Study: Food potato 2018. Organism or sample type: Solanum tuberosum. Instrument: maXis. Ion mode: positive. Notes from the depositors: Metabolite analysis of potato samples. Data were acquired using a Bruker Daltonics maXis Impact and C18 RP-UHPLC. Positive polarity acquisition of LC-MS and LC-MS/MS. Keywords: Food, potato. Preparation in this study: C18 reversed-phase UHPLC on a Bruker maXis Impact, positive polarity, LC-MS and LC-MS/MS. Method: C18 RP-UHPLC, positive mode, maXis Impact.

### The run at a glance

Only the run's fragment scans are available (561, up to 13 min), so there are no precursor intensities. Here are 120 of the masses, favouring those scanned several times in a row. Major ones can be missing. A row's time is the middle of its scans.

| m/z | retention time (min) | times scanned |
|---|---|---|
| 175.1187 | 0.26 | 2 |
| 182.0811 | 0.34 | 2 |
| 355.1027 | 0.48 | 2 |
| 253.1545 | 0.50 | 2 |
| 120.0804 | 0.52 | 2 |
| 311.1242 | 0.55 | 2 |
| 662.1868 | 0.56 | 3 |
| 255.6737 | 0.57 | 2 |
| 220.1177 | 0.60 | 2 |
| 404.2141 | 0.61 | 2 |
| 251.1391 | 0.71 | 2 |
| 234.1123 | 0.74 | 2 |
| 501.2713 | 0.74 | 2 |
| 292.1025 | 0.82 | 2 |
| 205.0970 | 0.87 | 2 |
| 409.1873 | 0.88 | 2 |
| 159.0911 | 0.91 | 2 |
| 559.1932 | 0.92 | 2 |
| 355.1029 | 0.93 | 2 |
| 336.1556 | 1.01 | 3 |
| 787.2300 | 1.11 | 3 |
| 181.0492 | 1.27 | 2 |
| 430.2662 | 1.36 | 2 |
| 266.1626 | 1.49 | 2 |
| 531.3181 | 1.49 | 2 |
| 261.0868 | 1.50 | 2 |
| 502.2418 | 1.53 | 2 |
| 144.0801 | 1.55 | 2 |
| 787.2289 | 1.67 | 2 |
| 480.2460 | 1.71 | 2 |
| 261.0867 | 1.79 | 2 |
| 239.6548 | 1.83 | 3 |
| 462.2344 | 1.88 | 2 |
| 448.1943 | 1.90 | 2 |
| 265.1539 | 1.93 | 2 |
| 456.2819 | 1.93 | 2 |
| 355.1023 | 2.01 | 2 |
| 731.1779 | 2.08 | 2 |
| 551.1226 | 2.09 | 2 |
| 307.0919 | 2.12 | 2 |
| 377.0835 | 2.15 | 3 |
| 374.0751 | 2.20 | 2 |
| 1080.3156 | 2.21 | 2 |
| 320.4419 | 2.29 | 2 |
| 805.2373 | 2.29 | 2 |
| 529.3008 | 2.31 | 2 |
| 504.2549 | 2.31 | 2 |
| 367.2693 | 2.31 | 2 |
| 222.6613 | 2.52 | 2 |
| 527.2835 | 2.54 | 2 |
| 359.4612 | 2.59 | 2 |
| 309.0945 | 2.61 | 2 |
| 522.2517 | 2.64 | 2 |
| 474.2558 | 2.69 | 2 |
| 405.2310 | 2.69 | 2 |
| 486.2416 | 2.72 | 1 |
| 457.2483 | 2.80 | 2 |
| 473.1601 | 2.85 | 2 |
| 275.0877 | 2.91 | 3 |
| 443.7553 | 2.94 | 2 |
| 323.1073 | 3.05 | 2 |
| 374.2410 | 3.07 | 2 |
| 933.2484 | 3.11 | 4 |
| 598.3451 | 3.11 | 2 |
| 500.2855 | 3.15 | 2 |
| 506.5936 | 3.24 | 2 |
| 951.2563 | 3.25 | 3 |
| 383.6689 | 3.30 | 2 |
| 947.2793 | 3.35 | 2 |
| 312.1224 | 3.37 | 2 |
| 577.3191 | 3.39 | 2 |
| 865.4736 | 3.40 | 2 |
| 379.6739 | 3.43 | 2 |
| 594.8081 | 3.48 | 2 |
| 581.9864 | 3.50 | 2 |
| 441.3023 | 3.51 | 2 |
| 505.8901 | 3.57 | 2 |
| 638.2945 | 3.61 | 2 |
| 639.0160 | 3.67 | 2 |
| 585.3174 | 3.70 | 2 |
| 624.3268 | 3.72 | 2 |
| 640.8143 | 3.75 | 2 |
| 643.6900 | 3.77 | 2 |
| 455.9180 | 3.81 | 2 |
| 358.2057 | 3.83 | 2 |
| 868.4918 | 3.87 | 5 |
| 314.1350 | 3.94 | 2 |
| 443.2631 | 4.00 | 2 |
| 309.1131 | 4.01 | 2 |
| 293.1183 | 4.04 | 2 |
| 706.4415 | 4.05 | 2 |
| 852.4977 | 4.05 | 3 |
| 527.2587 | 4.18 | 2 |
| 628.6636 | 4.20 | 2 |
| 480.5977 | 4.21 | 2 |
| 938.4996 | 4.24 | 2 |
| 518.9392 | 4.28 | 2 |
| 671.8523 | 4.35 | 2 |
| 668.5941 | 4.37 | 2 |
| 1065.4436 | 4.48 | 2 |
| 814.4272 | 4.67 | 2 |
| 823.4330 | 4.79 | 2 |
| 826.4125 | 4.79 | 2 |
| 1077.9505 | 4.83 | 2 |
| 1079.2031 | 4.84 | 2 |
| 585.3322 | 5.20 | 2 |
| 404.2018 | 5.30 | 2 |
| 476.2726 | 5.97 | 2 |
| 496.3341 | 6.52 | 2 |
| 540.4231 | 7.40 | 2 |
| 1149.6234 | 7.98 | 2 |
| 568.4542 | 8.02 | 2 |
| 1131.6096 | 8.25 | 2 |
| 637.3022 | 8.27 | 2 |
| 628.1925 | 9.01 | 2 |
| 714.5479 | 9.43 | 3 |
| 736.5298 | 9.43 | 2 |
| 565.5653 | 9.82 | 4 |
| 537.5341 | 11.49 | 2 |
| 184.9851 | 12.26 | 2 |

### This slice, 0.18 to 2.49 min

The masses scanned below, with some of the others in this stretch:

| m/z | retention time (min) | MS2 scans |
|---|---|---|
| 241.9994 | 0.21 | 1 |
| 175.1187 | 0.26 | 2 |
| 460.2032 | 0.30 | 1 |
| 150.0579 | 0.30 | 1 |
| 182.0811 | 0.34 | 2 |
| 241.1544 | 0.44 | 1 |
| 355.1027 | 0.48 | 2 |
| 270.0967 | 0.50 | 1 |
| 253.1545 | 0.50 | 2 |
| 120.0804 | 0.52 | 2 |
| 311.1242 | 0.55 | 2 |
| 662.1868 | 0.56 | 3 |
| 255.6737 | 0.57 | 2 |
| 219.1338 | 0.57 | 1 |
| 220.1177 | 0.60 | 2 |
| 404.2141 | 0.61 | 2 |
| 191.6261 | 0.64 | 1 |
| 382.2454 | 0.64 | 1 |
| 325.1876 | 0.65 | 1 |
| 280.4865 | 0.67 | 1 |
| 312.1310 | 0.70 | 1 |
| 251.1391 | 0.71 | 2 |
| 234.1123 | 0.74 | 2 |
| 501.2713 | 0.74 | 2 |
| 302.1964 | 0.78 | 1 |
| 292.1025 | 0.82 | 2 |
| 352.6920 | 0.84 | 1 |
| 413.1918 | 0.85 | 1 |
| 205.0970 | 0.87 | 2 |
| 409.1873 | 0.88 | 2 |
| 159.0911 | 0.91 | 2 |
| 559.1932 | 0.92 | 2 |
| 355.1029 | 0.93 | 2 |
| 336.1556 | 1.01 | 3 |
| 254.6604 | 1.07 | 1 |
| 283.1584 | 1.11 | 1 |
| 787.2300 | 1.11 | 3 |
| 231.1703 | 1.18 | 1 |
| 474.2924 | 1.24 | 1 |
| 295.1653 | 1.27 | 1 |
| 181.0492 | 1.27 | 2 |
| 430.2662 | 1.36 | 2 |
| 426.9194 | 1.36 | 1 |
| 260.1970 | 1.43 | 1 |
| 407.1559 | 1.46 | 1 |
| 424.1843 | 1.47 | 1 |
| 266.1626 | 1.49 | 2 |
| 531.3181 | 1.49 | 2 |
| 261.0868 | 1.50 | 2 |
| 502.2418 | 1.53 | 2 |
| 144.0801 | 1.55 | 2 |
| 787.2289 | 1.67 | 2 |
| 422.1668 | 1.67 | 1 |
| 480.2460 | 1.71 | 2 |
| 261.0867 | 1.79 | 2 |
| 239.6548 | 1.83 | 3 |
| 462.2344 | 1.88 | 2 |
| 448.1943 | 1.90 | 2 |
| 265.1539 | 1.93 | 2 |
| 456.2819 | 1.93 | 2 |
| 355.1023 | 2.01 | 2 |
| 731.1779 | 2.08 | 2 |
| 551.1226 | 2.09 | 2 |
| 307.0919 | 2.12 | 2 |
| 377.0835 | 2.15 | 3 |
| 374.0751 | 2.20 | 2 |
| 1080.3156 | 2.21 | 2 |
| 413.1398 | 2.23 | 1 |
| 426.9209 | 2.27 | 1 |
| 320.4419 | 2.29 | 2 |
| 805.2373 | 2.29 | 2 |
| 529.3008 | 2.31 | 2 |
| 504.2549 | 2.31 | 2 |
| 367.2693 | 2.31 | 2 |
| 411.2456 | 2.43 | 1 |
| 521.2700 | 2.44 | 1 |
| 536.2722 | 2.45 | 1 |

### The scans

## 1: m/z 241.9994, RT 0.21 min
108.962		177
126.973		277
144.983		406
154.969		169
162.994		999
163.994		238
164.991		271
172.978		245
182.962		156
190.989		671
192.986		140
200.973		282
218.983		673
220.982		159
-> Likely inorganic or metal-containing ion.

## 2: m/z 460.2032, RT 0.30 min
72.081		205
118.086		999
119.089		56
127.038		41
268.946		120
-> Candidate ion formulas, none certain: C17H34NO13+, score 0.35. By mass alone: 118.086 C5H12NO2+, 72.081 C4H10N+.

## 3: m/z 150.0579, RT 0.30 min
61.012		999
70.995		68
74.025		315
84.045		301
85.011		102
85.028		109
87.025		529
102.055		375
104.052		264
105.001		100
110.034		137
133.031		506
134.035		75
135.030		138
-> Best structure, with high confidence: Methionine, CSCCC(N)C(=O)O (C5H11NO2S, [M+H]+). Likely class: Carboxylic acids and derivatives.
Fragment ions: 70.995 C3H3S+; 84.045 C4H6NO+; 85.011 C4H5S+; 85.028 C4H5O2+; 87.025 C4H7S+ loss of CH5NO2; 102.055 C4H8NO2+ loss of CH4S; 104.052 C4H10NS+ loss of CH2O2; 105.001 C3H5O2S+ loss of C2H7N; 133.031 C5H9O2S+ loss of NH3
Chance of each structure for C5H11NO2S [M+H]+: 0.96 Methionine, CSCCC(N)C(=O)O; 0.04 other

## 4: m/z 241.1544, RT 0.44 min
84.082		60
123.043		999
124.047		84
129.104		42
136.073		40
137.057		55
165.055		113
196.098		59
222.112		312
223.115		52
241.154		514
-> Composition C12H21N2O3+; not identified further. A better scan would help confirm this.
Fragment ions: 84.082 C5H10N+; 123.043 C7H7O2+; 241.154 C12H21N2O3+ precursor

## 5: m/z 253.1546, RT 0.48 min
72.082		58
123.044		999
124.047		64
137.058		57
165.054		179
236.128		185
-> Likely N-(4-aminobutyl)-3-(3,4-dihydroxyphenyl)propanimidic acid, NCCCCNC(=O)CCc1ccc(O)c(O)c1 (C13H20N2O3, [M+H]+). Likely class: Phenols.
Fragment ions: 72.082 C4H10N+ from *CCCCN; 123.044 C7H7O2+ from *Cc1ccc(O)c(O)c1; 137.058 C8H9O2+ from *CCc1ccc(O)c(O)c1; 165.054 C9H9O3+ from *C(=O)CCc1ccc(O)c(O)c1; 236.128 C13H18NO3+ loss of NH3
Chance of each structure for C13H20N2O3 [M+H]+: 0.73 N-(4-aminobutyl)-3-(3,4-dihydroxyphenyl)propanimidic acid, NCCCCNC(=O)CCc1ccc(O)c(O)c1; 0.27 other

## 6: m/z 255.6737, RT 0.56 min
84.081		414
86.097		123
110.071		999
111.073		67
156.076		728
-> No annotation.

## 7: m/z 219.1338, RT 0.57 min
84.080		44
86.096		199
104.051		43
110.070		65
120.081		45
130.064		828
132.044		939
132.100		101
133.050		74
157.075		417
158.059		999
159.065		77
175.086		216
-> Composition C9H19N2O4+; not identified further. Much of the strong signal is not assigned to this ion.

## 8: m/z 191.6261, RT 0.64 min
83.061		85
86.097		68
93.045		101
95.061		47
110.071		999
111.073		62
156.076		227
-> Not annotated.

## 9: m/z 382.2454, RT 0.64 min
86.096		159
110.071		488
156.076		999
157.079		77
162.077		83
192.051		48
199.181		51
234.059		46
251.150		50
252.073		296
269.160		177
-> Ion C18H32N5O4+, likely [M+H]+ of C18H31N5O4; structure open. Likely class: Polypeptides.
Fragment ions: 86.096 C5H12N+; 110.071 C5H8N3+; 156.076 C6H10N3O2+; 192.051 C7H6N5O2+; 199.181 C11H23N2O+; 251.150 C12H19N4O2+; 269.160 C12H21N4O3+
Chance of each structure for C18H31N5O4 [M+H]+: 0.07 CCC(C)C(N)C(=O)NC(CC(C)C)C(=O)NC(Cc1cnc[nH]1)C(=O)O; 0.04 CCC(C)C(N)C(=O)NC(C(=O)NC(Cc1cnc[nH]1)C(=O)O)C(C)CC; 0.89 other

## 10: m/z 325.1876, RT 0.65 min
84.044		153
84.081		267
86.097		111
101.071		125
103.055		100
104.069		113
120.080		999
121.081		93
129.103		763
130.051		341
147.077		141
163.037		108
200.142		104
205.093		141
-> By mass alone: 104.069 C4H10NO2+, 101.071 C4H9N2O+, 86.097 C5H12N+, 84.081 C5H10N+, 84.044 C4H6NO+.

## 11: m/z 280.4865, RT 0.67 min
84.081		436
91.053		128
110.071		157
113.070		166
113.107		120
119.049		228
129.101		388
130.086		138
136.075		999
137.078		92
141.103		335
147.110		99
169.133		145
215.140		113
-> Unassigned.

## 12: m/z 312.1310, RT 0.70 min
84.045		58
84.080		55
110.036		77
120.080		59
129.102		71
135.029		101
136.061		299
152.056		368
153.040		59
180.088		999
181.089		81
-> Ion C12H18N5O5+, likely [M+H]+ of C12H17N5O5; structure open. Likely class: Purine nucleosides.
Fragment ions: 84.045 C4H6NO+; 84.080 C5H10N+; 153.040 C5H5N4O2+; 180.088 C7H10N5O+

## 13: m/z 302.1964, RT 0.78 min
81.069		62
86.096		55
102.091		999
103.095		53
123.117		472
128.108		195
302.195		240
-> [M+H]+ of C15H27NO5; best candidate, uncertain: CC1(C)CC(OC(=O)CCC(=O)O)CC(C)(C)N1CCO.
Fragment ions: 81.069 C6H9+; 86.096 C5H12N+; 102.091 C5H12NO+; 123.117 C9H15+; 128.108 C7H14NO+; 302.195 C15H28NO5+ precursor
Chance of each structure for C15H27NO5 [M+H]+: 0.65 CC1(C)CC(OC(=O)CCC(=O)O)CC(C)(C)N1CCO; 0.05 CC1(C)CC(O)CC(C)(C)N1CCOC(=O)CCC(=O)O; 0.04 CCON1C(C)(C)CC(OC(=O)CCC(=O)O)CC1(C)C; 0.03 CC(O)N1C(C)(C)CC(OC(=O)CCC(=O)O)CC1(C)C; 0.23 other

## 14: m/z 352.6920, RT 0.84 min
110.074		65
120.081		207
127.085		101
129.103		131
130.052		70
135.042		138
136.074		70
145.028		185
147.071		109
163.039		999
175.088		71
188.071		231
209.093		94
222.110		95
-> No confident match or formula.

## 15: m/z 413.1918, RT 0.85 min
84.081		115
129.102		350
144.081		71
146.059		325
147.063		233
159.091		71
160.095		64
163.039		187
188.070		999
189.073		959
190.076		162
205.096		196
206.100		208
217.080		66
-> Ion C19H29N2O8+, likely [M+H]+ of C19H28N2O8; structure open. A better scan would help confirm this.
Fragment ions: 84.081 C5H10N+; 144.081 C10H10N+; 146.059 C9H8NO+; 159.091 C10H11N2+; 160.095 C7H14NO3+; 163.039 C9H7O3+; 188.070 C11H10NO2+; 189.073 C8H13O5+; 205.096 C11H13N2O2+; 206.100 C8H16NO5+; 217.080 C8H13N2O5+
Chance of each structure for C19H28N2O8 [M+H]+: 0.13 O=C(C=Cc1ccc(O)c(O)c1)NCCCCNCC(=O)C(O)C(O)C(O)CO (in silico); 0.87 other

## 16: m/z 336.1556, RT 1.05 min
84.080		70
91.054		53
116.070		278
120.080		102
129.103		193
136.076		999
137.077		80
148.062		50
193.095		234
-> [M+H]+ of C16H21N3O5; a weak lead is Gly-Tyr-Pro, NCC(=O)NC(Cc1ccc(O)cc1)C(=O)N1CCCC1C(=O)O or something close to it. Likely class: Carboxylic acids and derivatives.
Fragment ions: 84.080 C5H10N+; 91.054 C7H7+; 116.070 C5H10NO2+; 136.076 C8H10NO+; 193.095 C10H13N2O2+
Chance of each structure for C16H21N3O5 [M+H]+: 0.43 Gly-Tyr-Pro, NCC(=O)NC(Cc1ccc(O)cc1)C(=O)N1CCCC1C(=O)O; 0.05 Tyr-Gly-Pro, NC(Cc1ccc(O)cc1)C(=O)NCC(=O)N1CCCC1C(=O)O; 0.52 other

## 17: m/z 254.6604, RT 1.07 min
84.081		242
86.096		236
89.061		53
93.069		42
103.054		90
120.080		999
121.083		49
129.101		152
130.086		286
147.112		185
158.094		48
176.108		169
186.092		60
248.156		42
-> No confident match or formula.

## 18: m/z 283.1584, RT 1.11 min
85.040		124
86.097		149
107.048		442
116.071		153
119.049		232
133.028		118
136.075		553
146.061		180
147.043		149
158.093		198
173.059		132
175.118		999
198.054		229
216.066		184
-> By mass alone: 86.097 C5H12N+, 85.040 C3H5N2O+.

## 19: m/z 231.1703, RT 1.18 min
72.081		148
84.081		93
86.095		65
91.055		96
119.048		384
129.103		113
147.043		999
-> Composition C11H23N2O3+; not identified further. A better scan would help confirm this. Much of the strong signal is not assigned to this ion.

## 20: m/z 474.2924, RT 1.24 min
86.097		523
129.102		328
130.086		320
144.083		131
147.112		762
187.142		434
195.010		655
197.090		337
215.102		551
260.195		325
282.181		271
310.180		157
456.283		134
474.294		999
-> Ion C21H40N5O7+, likely [M+H]+ of C21H39N5O7; structure open. A better scan would help confirm this.
Fragment ions: 86.097 C5H12N+; 130.086 C6H12NO2+; 147.112 C6H15N2O2+; 215.102 C9H15N2O4+; 260.195 C12H26N3O3+; 282.181 C14H24N3O3+; 456.283 C21H38N5O6+ loss of H2O; 474.294 C21H40N5O7+ precursor

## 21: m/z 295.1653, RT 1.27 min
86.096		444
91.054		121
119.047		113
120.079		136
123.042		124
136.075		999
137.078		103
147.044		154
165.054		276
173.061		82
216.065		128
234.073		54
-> [M+H]+ of C15H22N2O4; a weak lead is H-Leu-Tyr-OH, CC(C)CC(N)C(=O)NC(Cc1ccc(O)cc1)C(=O)O or something close to it. Likely class: Carboxylic acids and derivatives.
Fragment ions: 86.096 C5H12N+; 91.054 C7H7+; 119.047 C8H7O+; 123.042 C7H7O2+; 136.075 C8H10NO+; 147.044 C9H7O2+; 165.054 C9H9O3+

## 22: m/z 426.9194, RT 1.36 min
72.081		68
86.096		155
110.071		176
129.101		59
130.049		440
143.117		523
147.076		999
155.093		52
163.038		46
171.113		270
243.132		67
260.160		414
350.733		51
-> By mass alone: 86.096 C5H12N+, 72.081 C4H10N+.

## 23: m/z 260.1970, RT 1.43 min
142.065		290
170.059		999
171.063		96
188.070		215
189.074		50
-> Best ion formula, uncertain: C12H26N3O3+. The call may need more than this one scan. Much of the strong signal is not assigned to this ion.

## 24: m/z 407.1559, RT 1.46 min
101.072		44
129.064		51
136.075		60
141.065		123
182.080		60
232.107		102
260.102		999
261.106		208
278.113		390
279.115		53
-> Best ion formula, uncertain: C18H23N4O7+. Likely class: Carboxylic acids and derivatives.
Fragment ions: 129.064 C5H9N2O2+; 136.075 C8H10NO+; 141.065 C6H9N2O2+; 182.080 C9H12NO3+; 232.107 C12H14N3O2+; 260.102 C13H14N3O3+; 278.113 C13H16N3O4+

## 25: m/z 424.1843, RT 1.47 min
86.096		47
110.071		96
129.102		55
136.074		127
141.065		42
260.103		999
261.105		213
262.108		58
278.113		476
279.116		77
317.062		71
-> Candidate ion formulas, none certain: C16H31N3O8P+, score 0.12.

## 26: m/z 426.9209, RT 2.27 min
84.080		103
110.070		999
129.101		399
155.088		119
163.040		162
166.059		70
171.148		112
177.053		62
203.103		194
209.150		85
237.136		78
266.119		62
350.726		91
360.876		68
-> By mass alone: 84.080 C5H10N+.

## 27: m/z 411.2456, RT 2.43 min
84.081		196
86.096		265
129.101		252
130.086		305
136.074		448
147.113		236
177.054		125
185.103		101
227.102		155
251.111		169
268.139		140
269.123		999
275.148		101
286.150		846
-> By mass alone: 86.096 C5H12N+, 84.081 C5H10N+.

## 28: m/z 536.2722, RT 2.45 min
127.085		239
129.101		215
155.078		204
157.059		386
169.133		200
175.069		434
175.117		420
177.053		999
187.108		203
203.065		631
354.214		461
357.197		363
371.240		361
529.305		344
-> Unknown.

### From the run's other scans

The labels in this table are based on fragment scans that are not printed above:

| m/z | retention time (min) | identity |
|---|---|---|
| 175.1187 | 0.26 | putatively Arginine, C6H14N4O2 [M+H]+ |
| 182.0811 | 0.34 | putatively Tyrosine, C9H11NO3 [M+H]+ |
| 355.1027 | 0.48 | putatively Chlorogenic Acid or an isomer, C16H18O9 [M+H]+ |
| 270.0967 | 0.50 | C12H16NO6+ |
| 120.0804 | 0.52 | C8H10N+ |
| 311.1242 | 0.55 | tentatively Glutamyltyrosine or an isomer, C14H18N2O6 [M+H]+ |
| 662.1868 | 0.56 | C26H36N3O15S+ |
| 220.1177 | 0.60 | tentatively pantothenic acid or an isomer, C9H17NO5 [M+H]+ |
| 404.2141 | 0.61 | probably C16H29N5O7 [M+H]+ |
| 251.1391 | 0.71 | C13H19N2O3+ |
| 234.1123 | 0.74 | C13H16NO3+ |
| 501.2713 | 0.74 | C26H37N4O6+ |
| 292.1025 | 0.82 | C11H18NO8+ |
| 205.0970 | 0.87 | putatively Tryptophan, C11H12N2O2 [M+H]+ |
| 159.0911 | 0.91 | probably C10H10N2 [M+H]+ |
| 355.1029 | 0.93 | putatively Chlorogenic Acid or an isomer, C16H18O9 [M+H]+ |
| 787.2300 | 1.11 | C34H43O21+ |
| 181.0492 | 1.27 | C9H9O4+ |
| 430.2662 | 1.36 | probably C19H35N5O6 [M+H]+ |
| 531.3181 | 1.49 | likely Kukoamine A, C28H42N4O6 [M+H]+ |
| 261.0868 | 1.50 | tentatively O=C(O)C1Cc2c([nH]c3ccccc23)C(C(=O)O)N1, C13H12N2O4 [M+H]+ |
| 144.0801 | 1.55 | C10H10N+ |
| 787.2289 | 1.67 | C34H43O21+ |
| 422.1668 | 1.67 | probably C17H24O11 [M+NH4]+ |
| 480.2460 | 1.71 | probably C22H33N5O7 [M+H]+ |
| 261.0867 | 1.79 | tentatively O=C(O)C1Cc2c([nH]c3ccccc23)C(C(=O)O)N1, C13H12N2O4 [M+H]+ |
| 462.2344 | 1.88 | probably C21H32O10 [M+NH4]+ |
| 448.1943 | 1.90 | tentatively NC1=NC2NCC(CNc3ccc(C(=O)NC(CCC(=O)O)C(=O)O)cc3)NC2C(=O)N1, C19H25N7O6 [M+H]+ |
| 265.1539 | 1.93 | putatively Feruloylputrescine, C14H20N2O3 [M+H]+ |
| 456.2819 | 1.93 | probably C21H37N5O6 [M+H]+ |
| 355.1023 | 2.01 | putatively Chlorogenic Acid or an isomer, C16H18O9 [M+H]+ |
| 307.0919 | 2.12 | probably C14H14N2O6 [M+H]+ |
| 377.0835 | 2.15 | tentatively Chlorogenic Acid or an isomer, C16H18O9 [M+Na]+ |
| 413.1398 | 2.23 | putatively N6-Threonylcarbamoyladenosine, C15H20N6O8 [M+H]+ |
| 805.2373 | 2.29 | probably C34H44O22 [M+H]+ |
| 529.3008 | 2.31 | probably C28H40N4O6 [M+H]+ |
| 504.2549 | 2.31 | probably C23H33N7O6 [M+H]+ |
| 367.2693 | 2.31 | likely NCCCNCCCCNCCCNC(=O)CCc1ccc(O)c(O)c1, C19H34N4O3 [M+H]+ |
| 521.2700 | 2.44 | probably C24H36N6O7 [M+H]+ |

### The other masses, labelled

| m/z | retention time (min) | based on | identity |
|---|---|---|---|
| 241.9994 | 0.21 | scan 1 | probably an inorganic or metal-containing ion |
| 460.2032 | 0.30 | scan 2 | unknown |
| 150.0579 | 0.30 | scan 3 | Methionine, C5H11NO2S [M+H]+ |
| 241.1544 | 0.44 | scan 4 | probably C12H21N2O3+ |
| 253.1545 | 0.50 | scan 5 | likely N-(4-aminobutyl)-3-(3,4-dihydroxyphenyl)propanimidic acid, C13H20N2O3 [M+H]+ |
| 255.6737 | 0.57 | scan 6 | unknown |
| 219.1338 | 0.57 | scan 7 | probably C9H19N2O4+ (the spectrum may be mixed) |
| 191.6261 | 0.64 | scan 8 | unknown |
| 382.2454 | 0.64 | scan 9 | probably C18H31N5O4 [M+H]+ |
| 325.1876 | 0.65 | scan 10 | unknown |
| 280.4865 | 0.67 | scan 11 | unknown |
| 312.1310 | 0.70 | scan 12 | probably C12H17N5O5 [M+H]+ |
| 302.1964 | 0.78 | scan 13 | tentatively CC1(C)CC(OC(=O)CCC(=O)O)CC(C)(C)N1CCO, C15H27NO5 [M+H]+, usually a lab contaminant |
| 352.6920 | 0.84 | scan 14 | unknown |
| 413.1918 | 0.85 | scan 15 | probably C19H28N2O8 [M+H]+ |
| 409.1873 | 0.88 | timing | probably [2M+H]+ of the molecule that gives 205.0970 (putatively Tryptophan) |
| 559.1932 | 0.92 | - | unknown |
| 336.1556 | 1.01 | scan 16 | tentatively Gly-Tyr-Pro or an isomer, C16H21N3O5 [M+H]+ |
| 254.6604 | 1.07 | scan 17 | unknown |
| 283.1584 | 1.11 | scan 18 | unknown |
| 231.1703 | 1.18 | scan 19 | probably C11H23N2O3+ (the spectrum may be mixed) |
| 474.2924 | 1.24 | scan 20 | probably C21H39N5O7 [M+H]+ |
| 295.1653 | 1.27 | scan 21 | tentatively H-Leu-Tyr-OH or an isomer, C15H22N2O4 [M+H]+ |
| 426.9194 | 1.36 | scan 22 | unknown |
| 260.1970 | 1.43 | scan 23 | tentatively C12H26N3O3+ (the spectrum may be mixed) |
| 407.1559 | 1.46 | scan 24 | tentatively C18H23N4O7+ |
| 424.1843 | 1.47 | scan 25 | unknown |
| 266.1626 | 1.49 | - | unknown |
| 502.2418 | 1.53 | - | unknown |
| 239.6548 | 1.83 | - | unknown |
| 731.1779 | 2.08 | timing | probably [2M+Na]+ of the molecule that gives 355.1023 (putatively Chlorogenic Acid or an isomer) |
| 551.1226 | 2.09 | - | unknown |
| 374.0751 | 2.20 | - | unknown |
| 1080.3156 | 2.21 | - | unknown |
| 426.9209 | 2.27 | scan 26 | unknown |
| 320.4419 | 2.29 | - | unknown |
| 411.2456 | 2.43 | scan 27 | unknown |
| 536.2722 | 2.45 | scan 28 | unknown |

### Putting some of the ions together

- At 0.87 min, 2 masses probably come from one molecule, putatively Tryptophan (C11H12N2O2): 205.0970 [M+H]+ and 409.1873 [2M+H]+.
- At 2.01 min, 2 masses probably come from one molecule, putatively Chlorogenic Acid or an isomer (C16H18O9): 355.1023 [M+H]+ and 731.1779 [2M+Na]+.